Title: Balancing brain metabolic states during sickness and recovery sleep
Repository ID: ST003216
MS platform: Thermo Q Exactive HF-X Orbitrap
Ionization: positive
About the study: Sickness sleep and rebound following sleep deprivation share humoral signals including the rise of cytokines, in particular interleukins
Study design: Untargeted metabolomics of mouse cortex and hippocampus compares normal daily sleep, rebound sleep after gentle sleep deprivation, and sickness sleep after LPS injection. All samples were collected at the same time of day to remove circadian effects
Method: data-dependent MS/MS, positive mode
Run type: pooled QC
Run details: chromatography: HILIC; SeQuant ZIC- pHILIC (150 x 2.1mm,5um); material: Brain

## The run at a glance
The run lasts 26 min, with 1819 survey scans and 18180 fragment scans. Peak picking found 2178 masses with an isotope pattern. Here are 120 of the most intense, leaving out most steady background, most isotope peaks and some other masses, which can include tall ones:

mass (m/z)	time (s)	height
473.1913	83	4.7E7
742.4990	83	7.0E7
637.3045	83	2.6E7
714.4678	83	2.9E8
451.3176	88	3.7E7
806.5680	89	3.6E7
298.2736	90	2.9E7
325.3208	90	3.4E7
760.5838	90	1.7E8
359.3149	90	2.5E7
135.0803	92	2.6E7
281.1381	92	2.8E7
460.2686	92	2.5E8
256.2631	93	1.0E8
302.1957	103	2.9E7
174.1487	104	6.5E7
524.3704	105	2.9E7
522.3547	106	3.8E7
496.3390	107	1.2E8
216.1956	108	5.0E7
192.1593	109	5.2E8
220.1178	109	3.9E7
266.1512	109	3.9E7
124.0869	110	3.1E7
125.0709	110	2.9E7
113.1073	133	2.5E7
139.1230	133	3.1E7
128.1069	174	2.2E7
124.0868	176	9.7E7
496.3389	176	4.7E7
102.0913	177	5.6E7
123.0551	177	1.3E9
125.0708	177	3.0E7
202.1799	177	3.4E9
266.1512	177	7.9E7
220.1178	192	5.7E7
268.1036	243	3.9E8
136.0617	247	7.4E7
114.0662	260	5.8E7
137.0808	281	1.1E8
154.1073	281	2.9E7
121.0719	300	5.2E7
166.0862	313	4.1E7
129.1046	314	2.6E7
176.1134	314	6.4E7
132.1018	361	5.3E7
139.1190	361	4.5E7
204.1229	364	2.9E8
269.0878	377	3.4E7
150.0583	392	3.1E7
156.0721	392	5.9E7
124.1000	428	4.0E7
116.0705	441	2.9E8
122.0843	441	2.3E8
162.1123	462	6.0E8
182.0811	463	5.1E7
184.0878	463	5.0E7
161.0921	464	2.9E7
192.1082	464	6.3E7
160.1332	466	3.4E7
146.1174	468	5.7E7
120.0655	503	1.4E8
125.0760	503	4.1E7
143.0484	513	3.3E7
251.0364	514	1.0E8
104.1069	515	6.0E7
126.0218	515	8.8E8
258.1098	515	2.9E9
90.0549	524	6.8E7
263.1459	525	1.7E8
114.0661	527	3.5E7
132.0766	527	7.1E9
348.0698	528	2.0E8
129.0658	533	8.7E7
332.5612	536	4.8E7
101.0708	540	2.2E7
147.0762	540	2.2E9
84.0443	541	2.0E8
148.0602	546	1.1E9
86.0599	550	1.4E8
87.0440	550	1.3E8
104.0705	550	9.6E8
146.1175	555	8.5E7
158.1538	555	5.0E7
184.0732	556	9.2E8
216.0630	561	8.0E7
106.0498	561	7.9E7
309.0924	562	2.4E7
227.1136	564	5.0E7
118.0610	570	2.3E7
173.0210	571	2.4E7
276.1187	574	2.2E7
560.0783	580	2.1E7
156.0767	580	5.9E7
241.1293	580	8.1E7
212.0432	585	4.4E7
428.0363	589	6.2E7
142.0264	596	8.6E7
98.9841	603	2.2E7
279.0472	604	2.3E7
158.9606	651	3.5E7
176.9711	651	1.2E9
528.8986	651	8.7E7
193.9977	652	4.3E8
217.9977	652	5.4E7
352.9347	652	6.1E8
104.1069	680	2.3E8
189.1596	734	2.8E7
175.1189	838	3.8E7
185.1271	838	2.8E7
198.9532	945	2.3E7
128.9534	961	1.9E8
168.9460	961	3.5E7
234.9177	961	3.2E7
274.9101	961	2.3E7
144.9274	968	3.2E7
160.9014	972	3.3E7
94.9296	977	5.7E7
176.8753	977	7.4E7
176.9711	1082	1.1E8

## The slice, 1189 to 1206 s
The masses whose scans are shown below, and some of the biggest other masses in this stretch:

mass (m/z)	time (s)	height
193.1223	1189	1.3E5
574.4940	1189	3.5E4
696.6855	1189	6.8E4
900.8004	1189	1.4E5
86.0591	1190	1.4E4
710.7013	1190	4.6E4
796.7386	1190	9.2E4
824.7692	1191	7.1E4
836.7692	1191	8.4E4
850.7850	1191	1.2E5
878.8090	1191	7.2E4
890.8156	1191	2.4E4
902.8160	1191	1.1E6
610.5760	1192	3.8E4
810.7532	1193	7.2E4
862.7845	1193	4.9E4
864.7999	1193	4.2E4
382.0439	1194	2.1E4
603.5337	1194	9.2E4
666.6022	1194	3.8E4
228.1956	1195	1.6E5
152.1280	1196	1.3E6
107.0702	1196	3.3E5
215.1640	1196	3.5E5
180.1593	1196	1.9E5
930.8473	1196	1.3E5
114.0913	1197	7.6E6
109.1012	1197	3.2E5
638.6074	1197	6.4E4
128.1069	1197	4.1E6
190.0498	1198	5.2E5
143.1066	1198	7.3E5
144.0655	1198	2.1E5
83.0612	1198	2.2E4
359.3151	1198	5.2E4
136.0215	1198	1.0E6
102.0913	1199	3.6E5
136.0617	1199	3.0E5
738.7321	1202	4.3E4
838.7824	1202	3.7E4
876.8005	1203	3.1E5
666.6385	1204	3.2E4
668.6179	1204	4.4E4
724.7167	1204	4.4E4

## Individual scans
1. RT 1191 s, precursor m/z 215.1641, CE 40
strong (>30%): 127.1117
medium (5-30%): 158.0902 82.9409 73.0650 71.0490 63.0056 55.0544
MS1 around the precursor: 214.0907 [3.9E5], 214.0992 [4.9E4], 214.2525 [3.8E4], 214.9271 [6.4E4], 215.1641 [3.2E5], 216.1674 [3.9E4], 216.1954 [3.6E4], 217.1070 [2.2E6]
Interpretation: The ion is C12H23O3+.
Fragment ions: 55.0544 C4H7+; 71.0490 C4H7O+; 73.0650 C4H9O+; 127.1117 C8H15O+ (C4H8O2 lost)

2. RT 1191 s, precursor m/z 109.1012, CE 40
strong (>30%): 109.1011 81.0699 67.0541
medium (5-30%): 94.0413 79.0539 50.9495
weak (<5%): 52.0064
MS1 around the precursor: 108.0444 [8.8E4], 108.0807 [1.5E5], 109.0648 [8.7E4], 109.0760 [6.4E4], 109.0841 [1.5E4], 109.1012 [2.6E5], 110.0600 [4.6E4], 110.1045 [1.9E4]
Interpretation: The ion is C8H13+.
Fragment ions: 67.0541 C5H7+ (C3H6 lost); 79.0539 C6H7+ (C2H6 lost); 81.0699 C6H9+ (C2H4 lost); 109.1011 C8H13+ (precursor)

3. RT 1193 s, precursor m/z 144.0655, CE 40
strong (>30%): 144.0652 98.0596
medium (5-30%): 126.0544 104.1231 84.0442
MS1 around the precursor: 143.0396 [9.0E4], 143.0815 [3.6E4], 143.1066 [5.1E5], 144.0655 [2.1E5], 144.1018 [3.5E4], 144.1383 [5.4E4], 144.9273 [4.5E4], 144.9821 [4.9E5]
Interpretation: Likely formula C6H9NO3 ([M+H]+, ion C6H10NO3+).
Fragment ions: 84.0442 C4H6NO+ (C2H4O2 lost); 98.0596 C5H8NO+ (CH2O2 lost); 126.0544 C6H8NO2+ (H2O lost); 144.0652 C6H10NO3+ (precursor)

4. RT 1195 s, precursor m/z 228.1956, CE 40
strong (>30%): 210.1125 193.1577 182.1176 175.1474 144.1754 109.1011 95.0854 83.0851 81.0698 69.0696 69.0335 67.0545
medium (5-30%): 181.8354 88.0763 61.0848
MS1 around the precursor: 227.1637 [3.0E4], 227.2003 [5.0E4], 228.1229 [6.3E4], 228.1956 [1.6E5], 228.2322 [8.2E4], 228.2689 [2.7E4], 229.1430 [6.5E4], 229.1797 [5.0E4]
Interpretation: The ion is C13H26NO2+.
Fragment ions: 67.0545 C5H7+; 69.0335 C4H5O+; 69.0696 C5H9+; 81.0698 C6H9+; 83.0851 C6H11+; 88.0763 C4H10NO+; 95.0854 C7H11+; 109.1011 C8H13+; 144.1754 C9H22N+ (C4H4O2 lost); 175.1474 C13H19+ (2 H2O + NH3 lost); 193.1577 C13H21O+ (H2O + NH3 lost)

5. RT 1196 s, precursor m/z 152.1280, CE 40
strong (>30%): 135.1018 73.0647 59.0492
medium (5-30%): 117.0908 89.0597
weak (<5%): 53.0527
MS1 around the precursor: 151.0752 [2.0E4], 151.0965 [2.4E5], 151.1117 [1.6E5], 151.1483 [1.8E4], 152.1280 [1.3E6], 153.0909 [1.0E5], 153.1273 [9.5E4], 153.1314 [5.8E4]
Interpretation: Likely formula C6H14O3 ([M+NH4]+, ion C6H18NO3+). Likely class: Organooxygen compounds.
Fragment ions: 59.0492 C3H7O+; 73.0647 C4H9O+; 89.0597 C4H9O2+; 117.0908 C6H13O2+ (H2O + NH3 lost); 135.1018 C6H15O3+ (NH3 lost)

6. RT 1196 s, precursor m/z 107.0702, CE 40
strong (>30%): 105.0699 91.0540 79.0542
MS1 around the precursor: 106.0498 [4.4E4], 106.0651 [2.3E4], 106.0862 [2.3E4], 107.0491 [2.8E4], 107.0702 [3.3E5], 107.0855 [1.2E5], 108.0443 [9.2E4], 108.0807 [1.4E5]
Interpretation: Likely formula C4H10O3 ([M+H]+, ion C4H11O3+). Some main peaks are unassigned, so the spectrum may be mixed.

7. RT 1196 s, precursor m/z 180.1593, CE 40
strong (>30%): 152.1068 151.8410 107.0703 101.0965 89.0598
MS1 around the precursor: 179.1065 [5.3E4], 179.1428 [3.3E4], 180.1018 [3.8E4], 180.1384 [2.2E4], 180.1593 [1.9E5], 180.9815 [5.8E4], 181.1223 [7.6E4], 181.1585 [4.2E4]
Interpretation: The ion is C8H22NO3+.
Fragment ions: 89.0598 C4H9O2+; 101.0965 C6H13O+; 107.0703 C4H11O3+ (C4H11N lost)

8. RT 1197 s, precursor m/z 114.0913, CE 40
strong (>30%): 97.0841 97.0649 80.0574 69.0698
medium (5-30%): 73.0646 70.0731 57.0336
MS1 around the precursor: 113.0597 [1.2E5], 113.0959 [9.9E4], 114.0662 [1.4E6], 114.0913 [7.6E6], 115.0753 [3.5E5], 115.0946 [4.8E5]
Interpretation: The ion is C6H12NO+.
Fragment ions: 57.0336 C3H5O+ (C3H7N lost); 69.0698 C5H9+ (CH3NO lost); 73.0646 C4H9O+ (C2H3N lost); 97.0649 C6H9O+ (NH3 lost)

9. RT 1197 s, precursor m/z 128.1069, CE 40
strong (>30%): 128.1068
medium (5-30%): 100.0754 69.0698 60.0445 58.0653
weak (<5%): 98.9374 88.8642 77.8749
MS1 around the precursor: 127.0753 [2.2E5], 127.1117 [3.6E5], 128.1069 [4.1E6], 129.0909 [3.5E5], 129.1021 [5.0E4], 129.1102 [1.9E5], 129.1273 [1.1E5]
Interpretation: The ion is C7H14NO+.
Fragment ions: 58.0653 C3H8N+ (C4H6O lost); 60.0445 C2H6NO+ (C5H8 lost); 69.0698 C5H9+ (C2H5NO lost); 100.0754 C5H10NO+ (C2H4 lost); 128.1068 C7H14NO+ (precursor)

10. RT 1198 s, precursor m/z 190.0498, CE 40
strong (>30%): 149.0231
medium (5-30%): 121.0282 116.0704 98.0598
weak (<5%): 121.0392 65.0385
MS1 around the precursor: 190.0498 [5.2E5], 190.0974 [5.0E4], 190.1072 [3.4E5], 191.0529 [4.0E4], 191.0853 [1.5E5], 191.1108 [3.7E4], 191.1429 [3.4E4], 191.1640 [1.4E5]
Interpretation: The ion is C10H8NO3+.
Fragment ions: 121.0282 C7H5O2+ (C3H3NO lost); 149.0231 C8H5O3+ (C2H3N lost)

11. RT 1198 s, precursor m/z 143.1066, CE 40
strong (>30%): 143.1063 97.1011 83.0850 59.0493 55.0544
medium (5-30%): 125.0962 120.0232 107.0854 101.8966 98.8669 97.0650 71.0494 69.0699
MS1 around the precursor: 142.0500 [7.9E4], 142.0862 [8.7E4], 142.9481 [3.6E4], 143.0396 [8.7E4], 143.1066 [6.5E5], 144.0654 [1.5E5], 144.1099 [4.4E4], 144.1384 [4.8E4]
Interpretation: Likely formula C8H14O2 ([M+H]+, ion C8H15O2+).
Fragment ions: 55.0544 C4H7+ (C4H8O2 lost); 59.0493 C3H7O+ (C5H8O lost); 69.0699 C5H9+ (C3H6O2 lost); 71.0494 C4H7O+ (C4H8O lost); 83.0850 C6H11+ (C2H4O2 lost); 97.0650 C6H9O+ (C2H6O lost); 97.1011 C7H13+ (CH2O2 lost); 107.0854 C8H11+ (2 H2O lost); 125.0962 C8H13O+ (H2O lost); 143.1063 C8H15O2+ (precursor)

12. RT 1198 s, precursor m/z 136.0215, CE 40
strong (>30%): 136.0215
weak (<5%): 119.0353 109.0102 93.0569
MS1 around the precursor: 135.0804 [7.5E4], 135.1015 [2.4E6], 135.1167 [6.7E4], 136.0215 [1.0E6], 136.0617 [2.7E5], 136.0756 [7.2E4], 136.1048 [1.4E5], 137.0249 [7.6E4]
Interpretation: The ion is C7H6NS+.
Fragment ions: 109.0102 C6H5S+ (HCN lost); 136.0215 C7H6NS+ (precursor)

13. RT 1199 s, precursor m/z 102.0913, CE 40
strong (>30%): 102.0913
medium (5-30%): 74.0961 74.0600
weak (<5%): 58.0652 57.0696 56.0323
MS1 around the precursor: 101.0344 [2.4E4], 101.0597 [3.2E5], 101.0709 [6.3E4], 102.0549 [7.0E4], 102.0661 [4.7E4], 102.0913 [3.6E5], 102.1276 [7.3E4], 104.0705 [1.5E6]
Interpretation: The ion is C5H12NO+. Likely class: Carboxylic acids and derivatives.
Fragment ions: 57.0696 C4H9+ (CH3NO lost); 58.0652 C3H8N+ (C2H4O lost); 74.0600 C3H8NO+ (C2H4 lost); 74.0961 C4H12N+ (CO lost); 102.0913 C5H12NO+ (precursor)

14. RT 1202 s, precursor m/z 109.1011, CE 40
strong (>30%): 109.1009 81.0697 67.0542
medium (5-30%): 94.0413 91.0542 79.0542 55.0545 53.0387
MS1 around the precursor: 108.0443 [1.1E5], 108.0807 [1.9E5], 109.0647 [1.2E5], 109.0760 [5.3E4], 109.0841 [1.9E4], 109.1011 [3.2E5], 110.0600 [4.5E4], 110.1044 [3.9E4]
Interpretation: The ion is C8H13+.
Fragment ions: 53.0387 C4H5+ (C4H8 lost); 55.0545 C4H7+ (C4H6 lost); 67.0542 C5H7+ (C3H6 lost); 79.0542 C6H7+ (C2H6 lost); 81.0697 C6H9+ (C2H4 lost); 109.1009 C8H13+ (precursor)

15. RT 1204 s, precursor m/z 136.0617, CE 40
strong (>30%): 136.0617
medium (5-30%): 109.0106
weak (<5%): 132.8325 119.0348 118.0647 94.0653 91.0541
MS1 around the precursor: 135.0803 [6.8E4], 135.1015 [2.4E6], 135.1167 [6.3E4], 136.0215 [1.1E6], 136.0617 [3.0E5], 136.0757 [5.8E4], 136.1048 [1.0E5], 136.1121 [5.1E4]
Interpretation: The ion is C5H6N5+. The spectrum may be mixed.

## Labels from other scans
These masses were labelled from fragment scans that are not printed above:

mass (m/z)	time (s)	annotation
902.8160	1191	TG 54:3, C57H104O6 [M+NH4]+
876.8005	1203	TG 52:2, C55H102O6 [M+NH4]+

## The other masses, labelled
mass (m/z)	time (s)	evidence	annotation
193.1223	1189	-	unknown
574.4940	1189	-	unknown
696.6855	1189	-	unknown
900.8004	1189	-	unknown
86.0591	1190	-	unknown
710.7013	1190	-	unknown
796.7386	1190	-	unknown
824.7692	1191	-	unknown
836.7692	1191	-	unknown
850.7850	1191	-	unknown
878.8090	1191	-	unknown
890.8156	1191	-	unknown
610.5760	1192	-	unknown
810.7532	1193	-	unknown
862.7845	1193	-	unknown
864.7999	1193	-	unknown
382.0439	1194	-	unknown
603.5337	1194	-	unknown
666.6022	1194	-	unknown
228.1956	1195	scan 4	C13H26NO2+
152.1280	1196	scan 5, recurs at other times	probably C6H14O3 [M+NH4]+ (perhaps background, or a peak's tail)
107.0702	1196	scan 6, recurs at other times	probably C4H10O3 [M+H]+ (the spectrum may be mixed) (perhaps background, or a peak's tail)
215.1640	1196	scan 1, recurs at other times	C12H23O3+ (perhaps background, or a peak's tail)
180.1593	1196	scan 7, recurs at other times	C8H22NO3+ (perhaps background, or a peak's tail)
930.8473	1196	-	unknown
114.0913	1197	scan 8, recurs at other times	C6H12NO+ (perhaps background, or a peak's tail)
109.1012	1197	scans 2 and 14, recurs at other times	C8H13+ (perhaps background, or a peak's tail)
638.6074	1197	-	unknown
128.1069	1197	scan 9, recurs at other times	C7H14NO+ (perhaps background, or a peak's tail)
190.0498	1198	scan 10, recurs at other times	C10H8NO3+ (perhaps background, or a peak's tail)
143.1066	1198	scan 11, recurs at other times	probably C8H14O2 [M+H]+ (perhaps background, or a peak's tail)
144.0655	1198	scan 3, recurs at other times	probably C6H9NO3 [M+H]+ (perhaps background, or a peak's tail)
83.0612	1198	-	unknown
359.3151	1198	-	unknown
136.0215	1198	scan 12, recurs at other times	C7H6NS+ (perhaps background, or a peak's tail)
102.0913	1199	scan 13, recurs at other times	C5H12NO+ (perhaps background, or a peak's tail)
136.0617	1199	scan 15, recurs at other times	probably C5H6N5+ (the spectrum may be mixed) (perhaps background, or a peak's tail)
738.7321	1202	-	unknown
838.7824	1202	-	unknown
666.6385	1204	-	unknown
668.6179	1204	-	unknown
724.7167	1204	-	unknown